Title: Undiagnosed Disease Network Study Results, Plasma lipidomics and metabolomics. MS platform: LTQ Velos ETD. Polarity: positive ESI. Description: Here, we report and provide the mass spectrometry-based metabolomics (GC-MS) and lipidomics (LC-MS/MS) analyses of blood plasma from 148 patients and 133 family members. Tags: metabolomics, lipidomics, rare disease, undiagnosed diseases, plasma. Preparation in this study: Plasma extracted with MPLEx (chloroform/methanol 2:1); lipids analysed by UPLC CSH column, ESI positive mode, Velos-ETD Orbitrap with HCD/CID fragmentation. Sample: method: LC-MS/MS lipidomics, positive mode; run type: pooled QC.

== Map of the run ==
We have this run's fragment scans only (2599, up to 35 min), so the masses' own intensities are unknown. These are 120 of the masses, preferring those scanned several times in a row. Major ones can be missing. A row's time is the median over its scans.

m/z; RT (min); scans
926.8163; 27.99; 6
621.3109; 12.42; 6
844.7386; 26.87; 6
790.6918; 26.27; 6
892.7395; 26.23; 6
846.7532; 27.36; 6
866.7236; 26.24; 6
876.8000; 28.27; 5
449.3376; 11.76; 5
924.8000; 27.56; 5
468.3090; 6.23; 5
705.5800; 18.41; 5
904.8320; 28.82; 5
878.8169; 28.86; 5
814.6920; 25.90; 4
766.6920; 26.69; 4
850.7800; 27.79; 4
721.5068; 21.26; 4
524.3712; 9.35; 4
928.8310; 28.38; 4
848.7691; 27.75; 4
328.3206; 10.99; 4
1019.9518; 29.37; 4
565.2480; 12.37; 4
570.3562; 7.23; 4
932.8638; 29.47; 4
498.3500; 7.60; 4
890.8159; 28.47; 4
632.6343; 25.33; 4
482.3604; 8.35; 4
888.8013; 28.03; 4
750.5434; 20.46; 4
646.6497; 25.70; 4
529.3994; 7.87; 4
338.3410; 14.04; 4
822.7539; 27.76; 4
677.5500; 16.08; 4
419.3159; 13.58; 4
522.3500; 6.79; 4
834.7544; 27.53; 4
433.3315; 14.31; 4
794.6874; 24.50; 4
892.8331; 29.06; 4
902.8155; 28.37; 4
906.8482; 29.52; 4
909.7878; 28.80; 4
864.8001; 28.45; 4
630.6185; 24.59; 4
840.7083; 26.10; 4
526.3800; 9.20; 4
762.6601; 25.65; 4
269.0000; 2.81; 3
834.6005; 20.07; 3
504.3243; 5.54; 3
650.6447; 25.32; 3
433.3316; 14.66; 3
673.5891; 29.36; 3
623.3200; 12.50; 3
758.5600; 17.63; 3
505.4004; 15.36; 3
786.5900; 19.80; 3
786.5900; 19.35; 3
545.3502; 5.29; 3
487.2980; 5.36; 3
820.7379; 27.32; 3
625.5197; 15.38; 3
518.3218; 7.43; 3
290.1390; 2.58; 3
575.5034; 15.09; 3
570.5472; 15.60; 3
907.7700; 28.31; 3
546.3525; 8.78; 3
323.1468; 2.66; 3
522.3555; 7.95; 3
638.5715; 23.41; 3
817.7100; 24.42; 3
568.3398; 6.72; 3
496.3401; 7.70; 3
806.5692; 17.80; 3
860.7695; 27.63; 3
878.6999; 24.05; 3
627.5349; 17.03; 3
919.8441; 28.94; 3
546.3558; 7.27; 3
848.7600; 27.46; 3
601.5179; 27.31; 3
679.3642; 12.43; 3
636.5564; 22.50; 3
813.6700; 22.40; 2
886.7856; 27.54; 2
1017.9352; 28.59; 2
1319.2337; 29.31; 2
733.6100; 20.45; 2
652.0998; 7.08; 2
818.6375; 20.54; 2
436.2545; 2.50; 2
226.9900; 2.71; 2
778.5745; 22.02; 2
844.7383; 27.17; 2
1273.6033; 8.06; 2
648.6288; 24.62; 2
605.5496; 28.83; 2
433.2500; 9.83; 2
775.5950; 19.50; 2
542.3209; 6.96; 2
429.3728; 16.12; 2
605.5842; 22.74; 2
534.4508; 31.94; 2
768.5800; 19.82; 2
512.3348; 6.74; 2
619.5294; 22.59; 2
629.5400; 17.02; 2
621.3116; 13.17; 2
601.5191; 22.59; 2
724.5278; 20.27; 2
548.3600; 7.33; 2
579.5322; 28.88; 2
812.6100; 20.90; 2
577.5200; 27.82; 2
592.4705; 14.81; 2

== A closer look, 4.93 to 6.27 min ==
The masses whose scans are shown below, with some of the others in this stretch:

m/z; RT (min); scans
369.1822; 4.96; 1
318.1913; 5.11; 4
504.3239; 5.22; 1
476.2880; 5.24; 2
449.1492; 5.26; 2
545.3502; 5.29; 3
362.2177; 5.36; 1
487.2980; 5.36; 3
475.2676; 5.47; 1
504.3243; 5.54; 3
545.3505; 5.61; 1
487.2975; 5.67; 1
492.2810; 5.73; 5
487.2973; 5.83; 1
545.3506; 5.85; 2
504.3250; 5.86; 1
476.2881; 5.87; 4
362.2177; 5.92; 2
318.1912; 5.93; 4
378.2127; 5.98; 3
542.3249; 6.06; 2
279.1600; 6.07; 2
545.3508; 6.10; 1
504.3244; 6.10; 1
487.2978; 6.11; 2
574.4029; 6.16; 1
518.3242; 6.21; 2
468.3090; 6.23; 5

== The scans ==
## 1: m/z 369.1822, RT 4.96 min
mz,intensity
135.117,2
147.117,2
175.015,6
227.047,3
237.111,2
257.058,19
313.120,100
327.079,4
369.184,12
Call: Ion formula probably C21H25N2O4+. A better scan would help confirm this.

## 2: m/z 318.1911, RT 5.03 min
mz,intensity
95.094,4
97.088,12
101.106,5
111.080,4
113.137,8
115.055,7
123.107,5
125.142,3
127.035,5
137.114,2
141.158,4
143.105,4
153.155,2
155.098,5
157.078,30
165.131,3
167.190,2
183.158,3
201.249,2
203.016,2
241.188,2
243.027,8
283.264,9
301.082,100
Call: Ion formula C15H28NO6+; adduct and structure open. A better scan would help confirm this. Much of the strong signal is not assigned to this ion.

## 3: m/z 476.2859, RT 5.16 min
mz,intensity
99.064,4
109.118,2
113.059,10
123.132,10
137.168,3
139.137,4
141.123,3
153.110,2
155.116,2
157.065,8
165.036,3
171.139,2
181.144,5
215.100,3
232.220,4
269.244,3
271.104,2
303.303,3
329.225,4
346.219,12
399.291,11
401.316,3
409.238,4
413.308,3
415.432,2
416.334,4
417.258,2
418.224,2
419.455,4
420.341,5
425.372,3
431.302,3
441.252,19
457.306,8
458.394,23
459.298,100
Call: Ion formula probably C23H42NO9+. A better scan would help confirm this. Much of the strong signal is not assigned to this ion.

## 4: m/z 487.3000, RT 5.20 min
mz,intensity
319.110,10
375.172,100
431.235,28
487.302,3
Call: Tentatively CC(C)(C)c1cc2c(c(C(C)(C)C)c1)OP(=O)(O)Oc1c(cc(C(C)(C)C)cc1C(C)(C)C)C2 (C29H43O4P, [M+H]+). Confidence 0.52. Likely class: Organic phosphoric acids and derivatives.
Peak assignments: 487.302 = precursor; 431.235 = C25H36O4P+ (loss of C4H8); 375.172 = C21H28O4P+ (loss of C8H16); 319.110 = C17H20O4P+ (loss of C12H24)
Candidates for C29H43O4P [M+H]+, with the chance of each: CC(C)(C)c1cc2c(c(C(C)(C)C)c1)OP(=O)(O)Oc1c(cc(C(C)(C)C)cc1C(C)(C)C)C2, p=52%; CC(C)(C)c1ccc2c(C(C)(C)C)c1Cc1c(C(C)(C)C)ccc(c1C(C)(C)C)OP(=O)(O)O2, p=4%; COP1(=O)Oc2c(cc(C(C)(C)C)cc2C(C)(C)C)-c2cc(C(C)(C)C)cc(C(C)(C)C)c2O1, p=4%; CC(C)(C)c1cc2c(c(C(C)(C)C)c1)Cc1c(cc(C(C)(C)C)cc1C(C)(C)C)OP(=O)(O)O2, p=4%; something else, p=36%

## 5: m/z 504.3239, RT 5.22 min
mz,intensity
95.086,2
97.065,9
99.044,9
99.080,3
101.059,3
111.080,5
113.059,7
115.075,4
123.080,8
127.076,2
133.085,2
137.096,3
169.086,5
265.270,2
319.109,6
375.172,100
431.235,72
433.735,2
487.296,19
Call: Ion formula probably C29H47NO4P+. Confidence 0.59.
Peak assignments: 487.296 = C29H44O4P+ (loss of NH3); 431.235 = C25H36O4P+ (loss of C4H11N); 375.172 = C21H28O4P+ (loss of C8H19N); 319.109 = C17H20O4P+ (loss of C12H27N); 123.080 = C8H11O+; 111.080 = C7H11O+; 97.065 = C6H9O+
Candidates for C29H43O4P [M+NH4]+, with the chance of each: CC(C)(C)c1cc2c(c(C(C)(C)C)c1)OP(=O)(O)Oc1c(cc(C(C)(C)C)cc1C(C)(C)C)C2, p=47%; something else, p=53%

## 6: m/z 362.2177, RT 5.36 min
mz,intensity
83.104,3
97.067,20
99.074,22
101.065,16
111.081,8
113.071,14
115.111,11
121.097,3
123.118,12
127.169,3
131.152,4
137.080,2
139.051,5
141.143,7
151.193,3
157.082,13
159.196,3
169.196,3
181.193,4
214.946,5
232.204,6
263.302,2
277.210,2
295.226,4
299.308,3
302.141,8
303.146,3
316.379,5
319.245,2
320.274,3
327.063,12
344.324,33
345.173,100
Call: Low-mass fragments fit 123.118 C9H15+, 113.071 C5H9N2O+, 111.081 C7H11O+. Formula: undetermined. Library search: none.

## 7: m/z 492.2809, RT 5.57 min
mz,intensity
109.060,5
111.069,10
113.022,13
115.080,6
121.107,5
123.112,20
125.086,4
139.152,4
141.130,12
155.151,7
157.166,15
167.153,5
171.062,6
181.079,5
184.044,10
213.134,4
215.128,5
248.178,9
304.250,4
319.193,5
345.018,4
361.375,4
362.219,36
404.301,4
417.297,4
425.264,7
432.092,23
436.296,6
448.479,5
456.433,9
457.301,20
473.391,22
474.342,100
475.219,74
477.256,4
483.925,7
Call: Ion formula C23H42NO10+; adduct and structure open. A better scan would help confirm this.

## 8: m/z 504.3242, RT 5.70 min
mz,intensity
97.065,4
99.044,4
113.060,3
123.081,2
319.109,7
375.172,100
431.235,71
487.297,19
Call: Ion formula probably C29H47NO4P+. Confidence 0.59.
Peak assignments: 487.297 = C29H44O4P+ (loss of NH3); 431.235 = C25H36O4P+ (loss of C4H11N); 375.172 = C21H28O4P+ (loss of C8H19N); 319.109 = C17H20O4P+ (loss of C12H27N); 97.065 = C6H9O+
Candidates for C29H43O4P [M+NH4]+, with the chance of each: CC(C)(C)c1cc2c(c(C(C)(C)C)c1)OP(=O)(O)Oc1c(cc(C(C)(C)C)cc1C(C)(C)C)C2, p=47%; something else, p=53%

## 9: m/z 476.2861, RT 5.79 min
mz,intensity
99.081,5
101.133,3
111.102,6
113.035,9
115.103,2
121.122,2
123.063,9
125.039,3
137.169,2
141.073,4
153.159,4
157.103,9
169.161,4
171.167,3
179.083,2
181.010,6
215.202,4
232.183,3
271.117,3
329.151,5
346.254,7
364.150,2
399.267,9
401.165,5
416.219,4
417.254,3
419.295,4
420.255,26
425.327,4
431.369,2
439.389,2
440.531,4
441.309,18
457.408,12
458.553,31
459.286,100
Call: Ion formula probably C23H42NO9+. A better scan would help confirm this.

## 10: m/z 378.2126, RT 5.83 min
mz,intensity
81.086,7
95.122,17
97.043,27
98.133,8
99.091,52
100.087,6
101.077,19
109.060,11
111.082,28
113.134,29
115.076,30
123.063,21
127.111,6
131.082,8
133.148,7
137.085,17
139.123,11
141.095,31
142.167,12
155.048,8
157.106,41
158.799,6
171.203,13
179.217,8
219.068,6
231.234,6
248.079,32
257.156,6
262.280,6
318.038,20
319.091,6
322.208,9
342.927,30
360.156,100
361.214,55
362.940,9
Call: Low-mass fragments fit 139.123 C8H15N2+, 100.087 C4H10N3+, 99.091 C5H11N2+. Formula: undetermined. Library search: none.

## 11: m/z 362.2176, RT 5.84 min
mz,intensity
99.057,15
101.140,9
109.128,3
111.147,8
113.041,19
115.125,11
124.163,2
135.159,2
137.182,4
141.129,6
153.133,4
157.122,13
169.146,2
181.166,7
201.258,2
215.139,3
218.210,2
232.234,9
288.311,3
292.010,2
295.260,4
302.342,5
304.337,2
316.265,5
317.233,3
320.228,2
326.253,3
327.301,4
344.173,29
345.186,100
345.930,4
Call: Ion formula C17H32NO7+; adduct and structure open. A better scan would help confirm this.

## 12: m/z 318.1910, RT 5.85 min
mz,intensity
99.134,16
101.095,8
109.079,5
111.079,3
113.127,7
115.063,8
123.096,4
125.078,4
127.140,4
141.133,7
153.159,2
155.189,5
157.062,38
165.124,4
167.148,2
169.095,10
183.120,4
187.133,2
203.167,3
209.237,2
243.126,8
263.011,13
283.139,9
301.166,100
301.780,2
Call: Likely formula C15H24O6 ([M+NH4]+, ion C15H28NO6+). A better scan would help confirm this. Confidence 0.84.
Peak assignments: 301.166 = C15H25O6+ (loss of NH3)
Candidates for C15H24O6 [M+NH4]+, with the chance of each: CC=COC1C(C2COC(C)(C)O2)OC2OC(C)(C)OC21, p=10%; something else, p=90%

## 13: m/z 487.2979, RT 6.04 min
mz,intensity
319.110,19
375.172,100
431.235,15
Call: Tentatively CC(C)(C)c1cc2c(c(C(C)(C)C)c1)OP(=O)(O)Oc1c(cc(C(C)(C)C)cc1C(C)(C)C)C2 (C29H43O4P, [M+H]+). Confidence 0.54. Likely class: Organic phosphoric acids and derivatives.
Peak assignments: 431.235 = C25H36O4P+ (loss of C4H8); 375.172 = C21H28O4P+ (loss of C8H16); 319.110 = C17H20O4P+ (loss of C12H24)
Candidates for C29H43O4P [M+H]+, with the chance of each: CC(C)(C)c1cc2c(c(C(C)(C)C)c1)OP(=O)(O)Oc1c(cc(C(C)(C)C)cc1C(C)(C)C)C2, p=54%; CC(C)(C)c1ccc2c(C(C)(C)C)c1Cc1c(C(C)(C)C)ccc(c1C(C)(C)C)OP(=O)(O)O2, p=4%; COP1(=O)Oc2c(cc(C(C)(C)C)cc2C(C)(C)C)-c2cc(C(C)(C)C)cc(C(C)(C)C)c2O1, p=4%; CC(C)(C)c1cc2c(c(C(C)(C)C)c1)Cc1c(cc(C(C)(C)C)cc1C(C)(C)C)OP(=O)(O)O2, p=4%; something else, p=34%

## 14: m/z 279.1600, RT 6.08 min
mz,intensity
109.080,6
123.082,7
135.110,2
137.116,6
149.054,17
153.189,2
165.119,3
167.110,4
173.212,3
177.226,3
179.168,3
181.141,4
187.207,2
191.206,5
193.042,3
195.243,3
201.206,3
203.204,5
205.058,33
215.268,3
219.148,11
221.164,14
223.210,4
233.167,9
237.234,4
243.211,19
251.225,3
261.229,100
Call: Ion formula probably C16H23O4+. A better scan would help confirm this. Much of the strong signal is not assigned to this ion.

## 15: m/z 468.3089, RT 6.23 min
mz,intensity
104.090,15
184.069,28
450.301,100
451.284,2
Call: Ion formula probably C22H47NO7P+.

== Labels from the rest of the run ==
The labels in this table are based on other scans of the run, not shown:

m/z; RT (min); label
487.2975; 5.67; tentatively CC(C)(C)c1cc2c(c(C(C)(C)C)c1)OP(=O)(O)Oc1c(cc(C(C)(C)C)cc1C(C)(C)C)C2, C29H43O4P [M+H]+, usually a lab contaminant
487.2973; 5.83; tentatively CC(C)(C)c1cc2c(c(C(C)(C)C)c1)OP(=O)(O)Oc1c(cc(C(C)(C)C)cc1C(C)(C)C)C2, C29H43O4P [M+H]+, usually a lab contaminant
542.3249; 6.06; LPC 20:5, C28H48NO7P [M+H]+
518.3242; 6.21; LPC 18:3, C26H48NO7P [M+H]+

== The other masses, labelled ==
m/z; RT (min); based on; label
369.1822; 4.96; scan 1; tentatively C21H25N2O4+
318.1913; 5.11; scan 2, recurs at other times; probably C15H28NO6+ (the spectrum may be mixed) (perhaps background, or a peak's tail)
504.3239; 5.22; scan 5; tentatively C29H47NO4P+
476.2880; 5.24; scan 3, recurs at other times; tentatively C23H42NO9+ (the spectrum may be mixed) (perhaps background, or a peak's tail)
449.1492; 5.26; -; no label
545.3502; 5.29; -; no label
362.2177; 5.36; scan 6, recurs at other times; no label (perhaps background, or a peak's tail)
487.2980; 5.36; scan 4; tentatively CC(C)(C)c1cc2c(c(C(C)(C)C)c1)OP(=O)(O)Oc1c(cc(C(C)(C)C)cc1C(C)(C)C)C2, C29H43O4P [M+H]+, usually a lab contaminant
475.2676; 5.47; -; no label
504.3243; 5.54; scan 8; tentatively C29H47NO4P+
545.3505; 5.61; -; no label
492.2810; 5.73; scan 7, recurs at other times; probably C23H42NO10+ (perhaps background, or a peak's tail)
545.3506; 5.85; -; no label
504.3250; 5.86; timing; probably [M+NH4]+ of the molecule that gives 487.2973 (C29H43O4P), usually a lab contaminant
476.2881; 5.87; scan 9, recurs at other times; tentatively C23H42NO9+ (perhaps background, or a peak's tail)
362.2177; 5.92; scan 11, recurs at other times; probably C17H32NO7+ (perhaps background, or a peak's tail)
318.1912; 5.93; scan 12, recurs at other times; probably C15H24O6 [M+NH4]+ (perhaps background, or a peak's tail)
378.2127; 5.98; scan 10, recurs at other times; no label (perhaps background, or a peak's tail)
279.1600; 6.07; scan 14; tentatively C16H23O4+ (the spectrum may be mixed)
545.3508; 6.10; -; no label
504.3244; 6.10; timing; probably [M+NH4]+ of the molecule that gives 487.2978 (C29H43O4P), usually a lab contaminant
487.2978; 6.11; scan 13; tentatively CC(C)(C)c1cc2c(c(C(C)(C)C)c1)OP(=O)(O)Oc1c(cc(C(C)(C)C)cc1C(C)(C)C)C2, C29H43O4P [M+H]+, usually a lab contaminant
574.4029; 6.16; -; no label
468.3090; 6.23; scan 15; tentatively C22H47NO7P+

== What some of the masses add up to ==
- At 5.83 min, 2 masses probably come from one molecule, tentatively CC(C)(C)c1cc2c(c(C(C)(C)C)c1)OP(=O)(O)Oc1c(cc(C(C)(C)C)cc1C(C)(C)C)C2 (C29H43O4P), usually a lab contaminant: 487.2973 [M+H]+ and 504.3250 [M+NH4]+.
- At 6.11 min, 2 masses probably come from one molecule, tentatively CC(C)(C)c1cc2c(c(C(C)(C)C)c1)OP(=O)(O)Oc1c(cc(C(C)(C)C)cc1C(C)(C)C)C2 (C29H43O4P), usually a lab contaminant: 487.2978 [M+H]+ and 504.3244 [M+NH4]+.